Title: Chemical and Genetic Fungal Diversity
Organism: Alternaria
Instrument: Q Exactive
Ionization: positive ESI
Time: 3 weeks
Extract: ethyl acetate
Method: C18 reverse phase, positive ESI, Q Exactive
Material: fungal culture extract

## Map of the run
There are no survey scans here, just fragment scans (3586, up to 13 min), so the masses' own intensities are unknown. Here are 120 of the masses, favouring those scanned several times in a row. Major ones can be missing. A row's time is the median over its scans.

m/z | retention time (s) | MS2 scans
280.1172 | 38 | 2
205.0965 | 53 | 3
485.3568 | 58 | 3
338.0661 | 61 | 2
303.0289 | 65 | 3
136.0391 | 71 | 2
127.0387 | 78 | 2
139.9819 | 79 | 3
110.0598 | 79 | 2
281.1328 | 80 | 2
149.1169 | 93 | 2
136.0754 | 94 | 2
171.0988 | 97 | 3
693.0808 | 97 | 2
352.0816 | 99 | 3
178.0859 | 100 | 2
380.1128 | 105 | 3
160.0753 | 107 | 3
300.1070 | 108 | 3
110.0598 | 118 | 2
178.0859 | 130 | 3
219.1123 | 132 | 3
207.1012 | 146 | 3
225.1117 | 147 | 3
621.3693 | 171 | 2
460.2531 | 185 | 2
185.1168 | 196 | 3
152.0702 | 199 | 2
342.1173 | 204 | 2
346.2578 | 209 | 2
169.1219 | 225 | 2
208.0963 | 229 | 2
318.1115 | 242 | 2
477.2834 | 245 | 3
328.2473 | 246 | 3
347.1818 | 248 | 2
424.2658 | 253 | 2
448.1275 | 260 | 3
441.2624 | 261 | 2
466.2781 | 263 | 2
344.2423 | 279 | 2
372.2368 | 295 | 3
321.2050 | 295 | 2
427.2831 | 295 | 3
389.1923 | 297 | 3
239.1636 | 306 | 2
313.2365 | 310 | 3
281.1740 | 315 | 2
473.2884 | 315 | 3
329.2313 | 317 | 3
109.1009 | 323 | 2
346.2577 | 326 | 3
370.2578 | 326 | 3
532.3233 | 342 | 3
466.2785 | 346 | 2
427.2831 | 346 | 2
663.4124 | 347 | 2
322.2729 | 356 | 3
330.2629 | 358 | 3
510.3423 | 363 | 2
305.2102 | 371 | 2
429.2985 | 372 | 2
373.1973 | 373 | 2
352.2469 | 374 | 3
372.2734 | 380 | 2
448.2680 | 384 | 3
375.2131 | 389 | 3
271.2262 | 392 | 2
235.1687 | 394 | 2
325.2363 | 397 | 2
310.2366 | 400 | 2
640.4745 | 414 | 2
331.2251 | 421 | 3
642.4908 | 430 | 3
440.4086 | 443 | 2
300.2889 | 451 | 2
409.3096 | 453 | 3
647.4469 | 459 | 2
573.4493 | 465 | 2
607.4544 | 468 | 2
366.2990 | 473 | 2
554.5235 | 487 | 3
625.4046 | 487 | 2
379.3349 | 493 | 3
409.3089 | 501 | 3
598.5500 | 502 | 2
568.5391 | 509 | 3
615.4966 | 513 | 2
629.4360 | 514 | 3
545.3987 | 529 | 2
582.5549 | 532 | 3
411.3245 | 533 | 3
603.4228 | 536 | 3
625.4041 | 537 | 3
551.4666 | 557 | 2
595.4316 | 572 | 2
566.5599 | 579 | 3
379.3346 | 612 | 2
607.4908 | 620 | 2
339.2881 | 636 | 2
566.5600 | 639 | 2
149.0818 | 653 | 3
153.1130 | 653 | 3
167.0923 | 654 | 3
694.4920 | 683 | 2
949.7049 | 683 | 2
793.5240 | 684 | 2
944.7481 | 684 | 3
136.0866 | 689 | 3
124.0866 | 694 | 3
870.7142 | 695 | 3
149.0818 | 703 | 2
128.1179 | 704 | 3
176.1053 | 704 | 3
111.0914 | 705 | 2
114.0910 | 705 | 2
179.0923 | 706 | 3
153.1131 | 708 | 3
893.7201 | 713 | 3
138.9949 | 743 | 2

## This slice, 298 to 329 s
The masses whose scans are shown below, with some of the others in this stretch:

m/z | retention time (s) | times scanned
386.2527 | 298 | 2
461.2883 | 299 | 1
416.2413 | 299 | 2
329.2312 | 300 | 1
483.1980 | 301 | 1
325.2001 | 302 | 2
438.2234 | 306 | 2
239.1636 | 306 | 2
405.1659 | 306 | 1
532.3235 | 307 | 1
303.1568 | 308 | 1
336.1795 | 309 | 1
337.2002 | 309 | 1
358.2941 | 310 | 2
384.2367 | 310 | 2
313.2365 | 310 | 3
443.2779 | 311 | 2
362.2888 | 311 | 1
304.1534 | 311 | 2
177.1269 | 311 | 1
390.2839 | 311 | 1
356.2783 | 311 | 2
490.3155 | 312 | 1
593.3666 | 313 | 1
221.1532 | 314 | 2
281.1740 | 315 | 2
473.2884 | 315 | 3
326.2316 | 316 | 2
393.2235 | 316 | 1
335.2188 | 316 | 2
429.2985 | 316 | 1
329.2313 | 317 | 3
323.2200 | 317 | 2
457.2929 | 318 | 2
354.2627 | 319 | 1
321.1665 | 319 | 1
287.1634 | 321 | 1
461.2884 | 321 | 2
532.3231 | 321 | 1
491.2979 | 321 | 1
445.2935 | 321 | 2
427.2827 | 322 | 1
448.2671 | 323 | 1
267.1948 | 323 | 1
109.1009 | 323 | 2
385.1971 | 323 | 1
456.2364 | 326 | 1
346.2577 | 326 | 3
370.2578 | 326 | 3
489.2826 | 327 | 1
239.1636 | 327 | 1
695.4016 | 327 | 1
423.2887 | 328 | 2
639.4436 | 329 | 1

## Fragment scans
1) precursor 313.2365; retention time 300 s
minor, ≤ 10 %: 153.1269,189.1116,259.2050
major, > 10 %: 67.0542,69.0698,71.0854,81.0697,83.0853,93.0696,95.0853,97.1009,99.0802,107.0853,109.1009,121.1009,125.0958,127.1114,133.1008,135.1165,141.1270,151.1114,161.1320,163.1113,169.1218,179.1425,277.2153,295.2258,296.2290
Level 3: related to FA 18:2;O, with +O (+15.9949 Da). (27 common, 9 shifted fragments) That gives C18H32O4 ([M+H]+). Most simply an extra oxygen (hydroxylated or oxidized form), position undetermined. The link is tentative.
Fragment ions:
295.2258 C18H31O3+ (loss of H2O)
277.2153 C18H29O2+ (loss of 2 H2O)
259.2050 C18H27O+ (loss of 3 H2O)
179.1425 C12H19O+
169.1218 C10H17O2+
163.1113 C11H15O+
161.1320 C12H17+
153.1269 C10H17O+
151.1114 C10H15O+
135.1165 C10H15+
127.1114 C8H15O+
125.0958 C8H13O+
109.1009 C8H13+
107.0853 C8H11+
99.0802 C6H11O+
97.1009 C7H13+
95.0853 C7H11+
93.0696 C7H9+
83.0853 C6H11+
81.0697 C6H9+
71.0854 C5H11+
69.0698 C5H9+
67.0542 C5H7+

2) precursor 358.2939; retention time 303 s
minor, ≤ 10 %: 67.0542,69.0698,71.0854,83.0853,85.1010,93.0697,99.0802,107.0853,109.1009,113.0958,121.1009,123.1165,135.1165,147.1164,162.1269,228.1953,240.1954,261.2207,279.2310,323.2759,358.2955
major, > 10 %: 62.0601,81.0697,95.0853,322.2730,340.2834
Ion formula C20H40NO4+; adduct and structure open. Confidence 0.99.
Fragment ions:
358.2955 C20H40NO4+ precursor
340.2834 C20H38NO3+ (loss of H2O)
322.2730 C20H36NO2+ (loss of 2 H2O)
279.2310 C18H31O2+
113.0958 C7H13O+
109.1009 C8H13+
99.0802 C6H11O+
95.0853 C7H11+
85.1010 C6H13+
81.0697 C6H9+
71.0854 C5H11+
67.0542 C5H7+
62.0601 C2H8NO+

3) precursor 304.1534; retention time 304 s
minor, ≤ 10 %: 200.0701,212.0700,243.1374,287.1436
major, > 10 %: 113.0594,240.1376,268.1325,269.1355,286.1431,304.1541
Ion formula C17H22NO4+; adduct and structure open. Confidence 1.00.
Fragment ions:
304.1541 C17H22NO4+ precursor
286.1431 C17H20NO3+ (loss of H2O)
268.1325 C17H18NO2+ (loss of 2 H2O)
243.1374 C16H19O2+ (loss of CH3NO2)
240.1376 C16H18NO+ (loss of CH2O2 + H2O)
113.0594 C6H9O2+

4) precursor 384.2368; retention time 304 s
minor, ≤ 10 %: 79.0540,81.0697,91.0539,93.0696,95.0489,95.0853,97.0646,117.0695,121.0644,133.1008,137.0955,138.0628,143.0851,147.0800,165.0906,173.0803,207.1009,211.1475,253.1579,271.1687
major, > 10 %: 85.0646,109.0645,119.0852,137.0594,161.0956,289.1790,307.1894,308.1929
C20H34NO6+; most likely C20H30O6 as [M+NH4]+. No structure assigned. Confidence 0.99.
Fragment ions:
307.1894 C18H27O4+ (loss of C2H7NO2)
289.1790 C18H25O3+
271.1687 C18H23O2+
207.1009 C12H15O3+
161.0956 C11H13O+
143.0851 C11H11+
137.0955 C9H13O+
137.0594 C8H9O2+
121.0644 C8H9O+
119.0852 C9H11+
109.0645 C7H9O+
97.0646 C6H9O+
95.0853 C7H11+
95.0489 C6H7O+
93.0696 C7H9+
85.0646 C5H9O+
81.0697 C6H9+
79.0540 C6H7+

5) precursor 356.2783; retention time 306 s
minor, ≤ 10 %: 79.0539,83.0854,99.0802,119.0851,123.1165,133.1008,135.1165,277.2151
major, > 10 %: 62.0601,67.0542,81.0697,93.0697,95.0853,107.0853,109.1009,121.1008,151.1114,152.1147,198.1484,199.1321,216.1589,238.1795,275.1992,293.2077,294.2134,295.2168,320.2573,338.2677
Ion formula C20H38NO4+; adduct and structure open. Confidence 1.00.
Fragment ions:
338.2677 C20H36NO3+ (loss of H2O)
320.2573 C20H34NO2+ (loss of 2 H2O)
277.2151 C18H29O2+
275.1992 C18H27O2+
238.1795 C14H24NO2+
216.1589 C11H22NO3+
199.1321 C11H19O3+
198.1484 C11H20NO2+
151.1114 C10H15O+
135.1165 C10H15+
123.1165 C9H15+
119.0851 C9H11+
109.1009 C8H13+
107.0853 C8H11+
99.0802 C6H11O+
95.0853 C7H11+
93.0697 C7H9+
83.0854 C6H11+
81.0697 C6H9+
79.0539 C6H7+
67.0542 C5H7+
62.0601 C2H8NO+

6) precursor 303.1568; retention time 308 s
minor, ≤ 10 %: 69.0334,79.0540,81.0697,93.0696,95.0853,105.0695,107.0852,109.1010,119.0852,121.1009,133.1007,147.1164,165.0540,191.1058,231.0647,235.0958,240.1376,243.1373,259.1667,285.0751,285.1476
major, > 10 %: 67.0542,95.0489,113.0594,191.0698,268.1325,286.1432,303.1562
C16H24NaO4+; most likely C16H24O4 as [M+Na]+. No structure assigned. Confidence 0.83.
Fragment ions:
303.1562 C16H24NaO4+ precursor
259.1667 C15H24NaO2+ (loss of CO2)
243.1373 C16H19O2+
191.1058 C12H15O2+
191.0698 C11H11O3+
165.0540 C9H9O3+
147.1164 C11H15+
119.0852 C9H11+
113.0594 C6H9O2+
109.1010 C8H13+
107.0852 C8H11+
105.0695 C8H9+
95.0853 C7H11+
95.0489 C6H7O+
93.0696 C7H9+
81.0697 C6H9+
79.0540 C6H7+
69.0334 C4H5O+
67.0542 C5H7+

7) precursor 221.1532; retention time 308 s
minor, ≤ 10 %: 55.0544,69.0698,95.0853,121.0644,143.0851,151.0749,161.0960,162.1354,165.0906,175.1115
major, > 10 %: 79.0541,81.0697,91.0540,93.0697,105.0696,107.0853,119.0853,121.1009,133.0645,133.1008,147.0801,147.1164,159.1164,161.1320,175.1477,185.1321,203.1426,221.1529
A weak lead: FA 14:3;O, C14H22O3, [M+H-H2O]+. Confidence 0.54.
Fragment ions:
221.1529 C14H21O2+ precursor
203.1426 C14H19O+ (loss of H2O)
185.1321 C14H17+ (loss of 2 H2O)
175.1477 C13H19+ (loss of CH2O2)
175.1115 C12H15O+ (loss of C2H6O)
165.0906 C10H13O2+ (loss of C4H8)
161.1320 C12H17+ (loss of C2H4O2)
161.0960 C11H13O+ (loss of C3H8O)
159.1164 C12H15+ (loss of C2H6O2)
151.0749 C9H11O2+ (loss of C5H10)
147.1164 C11H15+ (loss of C3H6O2)
147.0801 C10H11O+ (loss of C4H10O)
143.0851 C11H11+
133.0645 C9H9O+ (loss of C5H12O)
121.0644 C8H9O+
119.0853 C9H11+
107.0853 C8H11+
105.0696 C8H9+
95.0853 C7H11+
93.0697 C7H9+
91.0540 C7H7+
81.0697 C6H9+
79.0541 C6H7+
69.0698 C5H9+
55.0544 C4H7+

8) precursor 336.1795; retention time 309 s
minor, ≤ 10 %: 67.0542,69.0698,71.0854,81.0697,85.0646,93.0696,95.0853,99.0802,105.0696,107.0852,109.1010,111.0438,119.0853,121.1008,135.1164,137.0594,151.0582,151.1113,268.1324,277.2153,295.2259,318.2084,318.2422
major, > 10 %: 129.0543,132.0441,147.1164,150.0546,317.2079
Best ion formula, uncertain: C18H26NO5+. Confidence 0.67.
Fragment ions:
268.1324 C17H18NO2+
151.1113 C10H15O+
150.0546 C8H8NO2+
147.1164 C11H15+
137.0594 C8H9O2+
132.0441 C8H6NO+
129.0543 C6H9O3+
119.0853 C9H11+
111.0438 C6H7O2+
109.1010 C8H13+
107.0852 C8H11+
105.0696 C8H9+
95.0853 C7H11+
93.0696 C7H9+
85.0646 C5H9O+
81.0697 C6H9+
71.0854 C5H11+
67.0542 C5H7+

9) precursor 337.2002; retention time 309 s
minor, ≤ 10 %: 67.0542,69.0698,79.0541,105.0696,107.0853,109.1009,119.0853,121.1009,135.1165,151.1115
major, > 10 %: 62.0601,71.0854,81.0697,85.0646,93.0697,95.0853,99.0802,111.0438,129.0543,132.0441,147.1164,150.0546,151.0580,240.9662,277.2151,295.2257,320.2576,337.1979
C19H29O5+; most likely C19H28O5 as [M+H]+. No structure assigned. This scan alone may not settle the call. Confidence 0.82.
Fragment ions:
337.1979 C19H29O5+ precursor
151.1115 C10H15O+
147.1164 C11H15+
135.1165 C10H15+
129.0543 C6H9O3+
119.0853 C9H11+
111.0438 C6H7O2+
109.1009 C8H13+
107.0853 C8H11+
105.0696 C8H9+
99.0802 C6H11O+
95.0853 C7H11+
93.0697 C7H9+
85.0646 C5H9O+
81.0697 C6H9+
79.0541 C6H7+
71.0854 C5H11+
69.0698 C5H9+
67.0542 C5H7+
Structure candidates for C19H28O5 [M+H]+, most likely first:
11% CCCCCC(=O)CCC1C(=CC=CCC(=O)OC)C(=O)CC1O
89% none of these

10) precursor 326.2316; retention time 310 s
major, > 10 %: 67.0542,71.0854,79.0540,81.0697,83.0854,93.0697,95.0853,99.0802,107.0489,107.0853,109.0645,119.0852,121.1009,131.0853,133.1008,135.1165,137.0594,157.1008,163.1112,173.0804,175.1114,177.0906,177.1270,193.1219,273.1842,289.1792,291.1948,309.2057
C18H32NO4+; most likely C18H28O4 as [M+NH4]+. No structure assigned. Confidence 0.75.
Fragment ions:
309.2057 C18H29O4+ (loss of NH3)
291.1948 C18H27O3+ (loss of H2O + NH3)
273.1842 C18H25O2+ (loss of 2 H2O + NH3)
193.1219 C12H17O2+
177.1270 C12H17O+
177.0906 C11H13O2+
175.1114 C12H15O+
173.0804 C8H13O4+
163.1112 C11H15O+
157.1008 C12H13+
137.0594 C8H9O2+
135.1165 C10H15+
131.0853 C10H11+
119.0852 C9H11+
109.0645 C7H9O+
107.0853 C8H11+
107.0489 C7H7O+
99.0802 C6H11O+
95.0853 C7H11+
93.0697 C7H9+
83.0854 C6H11+
81.0697 C6H9+
79.0540 C6H7+
71.0854 C5H11+
67.0542 C5H7+

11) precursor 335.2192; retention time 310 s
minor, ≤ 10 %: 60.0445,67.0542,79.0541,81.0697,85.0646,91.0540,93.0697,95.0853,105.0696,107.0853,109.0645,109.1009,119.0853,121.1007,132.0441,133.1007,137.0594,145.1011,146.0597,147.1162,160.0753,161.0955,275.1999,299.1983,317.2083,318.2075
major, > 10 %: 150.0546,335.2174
C18H32NaO4+; most likely C18H32O4 as [M+Na]+. No structure assigned. This scan alone may not settle the call. Confidence 0.83.
Fragment ions:
335.2174 C18H32NaO4+ precursor
317.2083 C18H30NaO3+ (loss of H2O)
275.1999 C18H27O2+
161.0955 C11H13O+
147.1162 C11H15+
145.1011 C11H13+
137.0594 C8H9O2+
119.0853 C9H11+
109.1009 C8H13+
109.0645 C7H9O+
107.0853 C8H11+
105.0696 C8H9+
95.0853 C7H11+
93.0697 C7H9+
91.0540 C7H7+
85.0646 C5H9O+
81.0697 C6H9+
79.0541 C6H7+
67.0542 C5H7+

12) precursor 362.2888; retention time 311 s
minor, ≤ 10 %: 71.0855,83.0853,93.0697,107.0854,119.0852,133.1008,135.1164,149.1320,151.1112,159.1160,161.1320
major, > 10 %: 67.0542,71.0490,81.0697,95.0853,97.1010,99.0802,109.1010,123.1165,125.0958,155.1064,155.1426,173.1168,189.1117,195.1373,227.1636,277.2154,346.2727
A weak lead: FA 19:1;O3, C19H36O5, [M+NH4]+. Confidence 0.65.
Fragment ions:
277.2154 C18H29O2+
195.1373 C12H19O2+
189.1117 C9H17O4+
173.1168 C9H17O3+
161.1320 C12H17+
159.1160 C12H15+
155.1426 C10H19O+
155.1064 C9H15O2+
151.1112 C10H15O+
149.1320 C11H17+
135.1164 C10H15+
125.0958 C8H13O+
123.1165 C9H15+
119.0852 C9H11+
109.1010 C8H13+
107.0854 C8H11+
99.0802 C6H11O+
97.1010 C7H13+
95.0853 C7H11+
93.0697 C7H9+
83.0853 C6H11+
81.0697 C6H9+
71.0855 C5H11+
71.0490 C4H7O+
67.0542 C5H7+

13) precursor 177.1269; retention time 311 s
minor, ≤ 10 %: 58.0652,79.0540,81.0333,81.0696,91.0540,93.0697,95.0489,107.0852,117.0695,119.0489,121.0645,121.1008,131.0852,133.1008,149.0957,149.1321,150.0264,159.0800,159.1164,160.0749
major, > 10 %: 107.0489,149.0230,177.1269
Ion formula C12H17O+; adduct and structure open.

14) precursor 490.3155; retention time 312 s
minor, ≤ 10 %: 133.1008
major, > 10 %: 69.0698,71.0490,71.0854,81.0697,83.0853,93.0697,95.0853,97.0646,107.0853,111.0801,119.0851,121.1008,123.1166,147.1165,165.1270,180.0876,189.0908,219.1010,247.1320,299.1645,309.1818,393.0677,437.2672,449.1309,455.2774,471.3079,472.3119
By mass alone: 165.1270 C11H17O+, 147.1165 C11H15+, 123.1166 C9H15+, 119.0851 C9H11+, 111.0801 C7H11O+, 107.0853 C8H11+, 97.0646 C6H9O+, 95.0853 C7H11+, 93.0697 C7H9+, 83.0853 C6H11+, 81.0697 C6H9+, 71.0854 C5H11+, 71.0490 C4H7O+, 69.0698 C5H9+.

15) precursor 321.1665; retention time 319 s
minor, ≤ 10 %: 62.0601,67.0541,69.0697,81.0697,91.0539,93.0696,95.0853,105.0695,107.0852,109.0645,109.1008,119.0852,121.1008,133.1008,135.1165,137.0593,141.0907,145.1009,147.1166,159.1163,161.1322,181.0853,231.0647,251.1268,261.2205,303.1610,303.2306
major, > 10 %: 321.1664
By mass alone: 161.1322 C12H17+, 159.1163 C12H15+, 147.1166 C11H15+, 145.1009 C11H13+, 141.0907 C8H13O2+, 137.0593 C8H9O2+, 135.1165 C10H15+, 119.0852 C9H11+, 109.1008 C8H13+, 109.0645 C7H9O+, 107.0852 C8H11+, 105.0695 C8H9+, 95.0853 C7H11+, 93.0696 C7H9+, 91.0539 C7H7+, 81.0697 C6H9+, 69.0697 C5H9+, 67.0541 C5H7+, 62.0601 C2H8NO+.

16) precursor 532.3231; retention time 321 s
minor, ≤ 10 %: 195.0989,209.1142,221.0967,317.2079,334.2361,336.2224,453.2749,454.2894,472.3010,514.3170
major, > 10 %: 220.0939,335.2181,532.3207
C28H47NNaO7+; most likely C28H47NO7 as [M+Na]+. No structure assigned. This scan alone may not settle the call. Confidence 0.86.
Fragment ions:
532.3207 C28H47NNaO7+ precursor
472.3010 C26H43NNaO5+ (loss of C2H4O2)
335.2181 C18H32NaO4+
317.2079 C18H30NaO3+
220.0939 C10H15NNaO3+
209.1142 C10H18NaO3+
195.0989 C9H16NaO3+

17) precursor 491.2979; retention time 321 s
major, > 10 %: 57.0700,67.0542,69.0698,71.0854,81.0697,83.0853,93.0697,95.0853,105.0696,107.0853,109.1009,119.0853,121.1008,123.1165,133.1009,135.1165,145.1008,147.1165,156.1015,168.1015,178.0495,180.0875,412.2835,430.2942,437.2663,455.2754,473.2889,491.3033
Neutral losses: 3 H2O to 437.2663. By mass alone: 168.1015 C9H14NO2+, 156.1015 C8H14NO2+, 147.1165 C11H15+, 145.1008 C11H13+, 135.1165 C10H15+, 123.1165 C9H15+, 119.0853 C9H11+, 109.1009 C8H13+, 107.0853 C8H11+, 105.0696 C8H9+, 95.0853 C7H11+, 93.0697 C7H9+, 83.0853 C6H11+, 81.0697 C6H9+, 71.0854 C5H11+, 69.0698 C5H9+, 67.0542 C5H7+, 57.0700 C4H9+.

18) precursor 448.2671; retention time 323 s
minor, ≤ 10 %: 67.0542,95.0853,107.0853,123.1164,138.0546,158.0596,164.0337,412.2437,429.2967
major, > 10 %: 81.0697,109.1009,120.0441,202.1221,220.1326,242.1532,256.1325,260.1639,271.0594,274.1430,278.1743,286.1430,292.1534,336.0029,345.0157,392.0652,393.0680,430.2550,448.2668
Best ion formula, uncertain: C25H38NO6+. This scan alone may not settle the call. Confidence 0.84.
Fragment ions:
448.2668 C25H38NO6+ precursor
292.1534 C16H22NO4+
286.1430 C17H20NO3+
278.1743 C16H24NO3+
274.1430 C16H20NO3+
260.1639 C16H22NO2+
256.1325 C16H18NO2+
242.1532 C16H20NO+
220.1326 C13H18NO2+
202.1221 C13H16NO+
164.0337 C8H6NO3+
158.0596 C10H8NO+
138.0546 C7H8NO2+
123.1164 C9H15+
120.0441 C7H6NO+
109.1009 C8H13+
107.0853 C8H11+
95.0853 C7H11+
81.0697 C6H9+
67.0542 C5H7+

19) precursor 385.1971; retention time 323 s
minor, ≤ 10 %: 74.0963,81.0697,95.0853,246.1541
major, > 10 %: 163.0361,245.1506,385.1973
C21H30NaO5+; most likely C21H30O5 as [M+Na]+. No structure assigned. Confidence 0.71.
Fragment ions:
385.1973 C21H30NaO5+ precursor
245.1506 C14H22NaO2+
163.0361 C7H8NaO3+
Structure candidates for C21H30O5 [M+Na]+, most likely first:
6% Talarolutin A, CC1CC(=O)C2=C(O1)OC1(C)CCC3C(C)(C)C(O)CC(=O)C3(C)C1C2
4% CC1CC(=O)C2=C(O1)OC1(C)CCC3(O)C(C)(C)CCC(=O)C3(C)C1C2
90% none of these

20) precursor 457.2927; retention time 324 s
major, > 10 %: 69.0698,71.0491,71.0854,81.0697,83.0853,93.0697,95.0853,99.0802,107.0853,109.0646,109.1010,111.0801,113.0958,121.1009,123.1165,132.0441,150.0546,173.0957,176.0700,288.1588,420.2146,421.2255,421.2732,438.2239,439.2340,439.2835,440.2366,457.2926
Ion formula C28H41O5+; adduct and structure open. Confidence 1.00.
Fragment ions:
457.2926 C28H41O5+ precursor
439.2835 C28H39O4+ (loss of H2O)
421.2732 C28H37O3+ (loss of 2 H2O)
173.0957 C12H13O+
123.1165 C9H15+
113.0958 C7H13O+
111.0801 C7H11O+
109.1010 C8H13+
109.0646 C7H9O+
107.0853 C8H11+
99.0802 C6H11O+
95.0853 C7H11+
93.0697 C7H9+
83.0853 C6H11+
81.0697 C6H9+
71.0854 C5H11+
71.0491 C4H7O+
69.0698 C5H9+

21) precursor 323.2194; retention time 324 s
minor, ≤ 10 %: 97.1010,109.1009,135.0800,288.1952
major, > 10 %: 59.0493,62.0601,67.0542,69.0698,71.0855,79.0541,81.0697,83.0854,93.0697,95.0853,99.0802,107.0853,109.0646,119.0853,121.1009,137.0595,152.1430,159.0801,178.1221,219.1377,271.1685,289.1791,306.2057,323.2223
Best ion formula, uncertain: C19H31O4+. This scan alone may not settle the call. Confidence 0.61.
Fragment ions:
323.2223 C19H31O4+ precursor
289.1791 C18H25O3+
271.1685 C18H23O2+
219.1377 C14H19O2+
159.0801 C11H11O+
137.0595 C8H9O2+
135.0800 C9H11O+
119.0853 C9H11+
109.1009 C8H13+
109.0646 C7H9O+
107.0853 C8H11+
99.0802 C6H11O+
97.1010 C7H13+
95.0853 C7H11+
93.0697 C7H9+
83.0854 C6H11+
81.0697 C6H9+
79.0541 C6H7+
71.0855 C5H11+
69.0698 C5H9+
67.0542 C5H7+
59.0493 C3H7O+

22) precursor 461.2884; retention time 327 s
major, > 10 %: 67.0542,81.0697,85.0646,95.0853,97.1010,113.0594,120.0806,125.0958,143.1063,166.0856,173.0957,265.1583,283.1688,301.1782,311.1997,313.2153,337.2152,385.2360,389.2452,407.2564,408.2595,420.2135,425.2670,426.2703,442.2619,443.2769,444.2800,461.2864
Neutral losses: H2O to 443.2769, 2 H2O to 425.2670, 3 H2O to 407.2564. By mass alone: 143.1063 C8H15O2+, 125.0958 C8H13O+, 120.0806 C8H10N+, 113.0594 C6H9O2+, 97.1010 C7H13+, 95.0853 C7H11+, 85.0646 C5H9O+, 81.0697 C6H9+, 67.0542 C5H7+.

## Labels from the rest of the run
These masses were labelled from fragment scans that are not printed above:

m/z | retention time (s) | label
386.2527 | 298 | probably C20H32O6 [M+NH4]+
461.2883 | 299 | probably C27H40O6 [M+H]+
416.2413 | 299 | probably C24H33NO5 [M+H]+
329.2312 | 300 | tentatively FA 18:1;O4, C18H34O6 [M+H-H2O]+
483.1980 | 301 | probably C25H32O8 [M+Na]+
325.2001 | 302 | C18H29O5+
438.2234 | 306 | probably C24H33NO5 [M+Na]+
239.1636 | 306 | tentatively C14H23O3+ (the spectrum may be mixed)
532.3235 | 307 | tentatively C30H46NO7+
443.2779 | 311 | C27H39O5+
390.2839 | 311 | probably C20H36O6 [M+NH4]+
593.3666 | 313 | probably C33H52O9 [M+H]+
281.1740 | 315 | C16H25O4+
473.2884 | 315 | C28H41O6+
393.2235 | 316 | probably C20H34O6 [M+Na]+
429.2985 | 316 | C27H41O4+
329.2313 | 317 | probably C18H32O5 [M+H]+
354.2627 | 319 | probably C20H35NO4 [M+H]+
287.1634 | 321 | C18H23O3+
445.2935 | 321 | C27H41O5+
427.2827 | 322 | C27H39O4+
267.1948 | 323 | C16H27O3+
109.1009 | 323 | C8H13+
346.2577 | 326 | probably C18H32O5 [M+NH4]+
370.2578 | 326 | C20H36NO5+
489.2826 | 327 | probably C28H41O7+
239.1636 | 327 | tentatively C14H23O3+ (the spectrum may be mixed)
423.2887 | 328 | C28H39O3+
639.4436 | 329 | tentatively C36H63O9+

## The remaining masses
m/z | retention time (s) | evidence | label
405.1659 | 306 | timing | probably [M+K]+ of the molecule that gives 384.2367 (C20H30O6)
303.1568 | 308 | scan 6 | probably C16H24O4 [M+Na]+
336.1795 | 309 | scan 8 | tentatively C18H26NO5+
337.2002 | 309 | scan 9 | probably C19H28O5 [M+H]+
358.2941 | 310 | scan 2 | C20H40NO4+
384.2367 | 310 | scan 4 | probably C20H30O6 [M+NH4]+
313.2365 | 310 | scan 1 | probably C18H32O4 [M+H]+
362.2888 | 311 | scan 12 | tentatively FA 19:1;O3, C19H36O5 [M+NH4]+
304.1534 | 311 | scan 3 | C17H22NO4+
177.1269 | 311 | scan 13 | probably C12H17O+
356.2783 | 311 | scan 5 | C20H38NO4+
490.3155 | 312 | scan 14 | unassigned
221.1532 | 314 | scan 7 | tentatively FA 14:3;O, C14H22O3 [M+H-H2O]+
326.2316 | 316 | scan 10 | probably C18H28O4 [M+NH4]+
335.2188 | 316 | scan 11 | probably C18H32O4 [M+Na]+
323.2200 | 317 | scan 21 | tentatively C19H31O4+
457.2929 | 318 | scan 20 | C28H41O5+
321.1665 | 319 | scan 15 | unassigned
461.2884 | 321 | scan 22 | unassigned
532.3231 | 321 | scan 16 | probably C28H47NO7 [M+Na]+
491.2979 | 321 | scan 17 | unassigned
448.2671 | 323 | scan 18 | tentatively C25H38NO6+
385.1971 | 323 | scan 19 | probably C21H30O5 [M+Na]+
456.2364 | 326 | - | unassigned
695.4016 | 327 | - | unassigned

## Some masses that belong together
- At 310 s, 2 masses probably come from one molecule, C20H30O6: 384.2367 [M+NH4]+ and 405.1659 [M+K]+.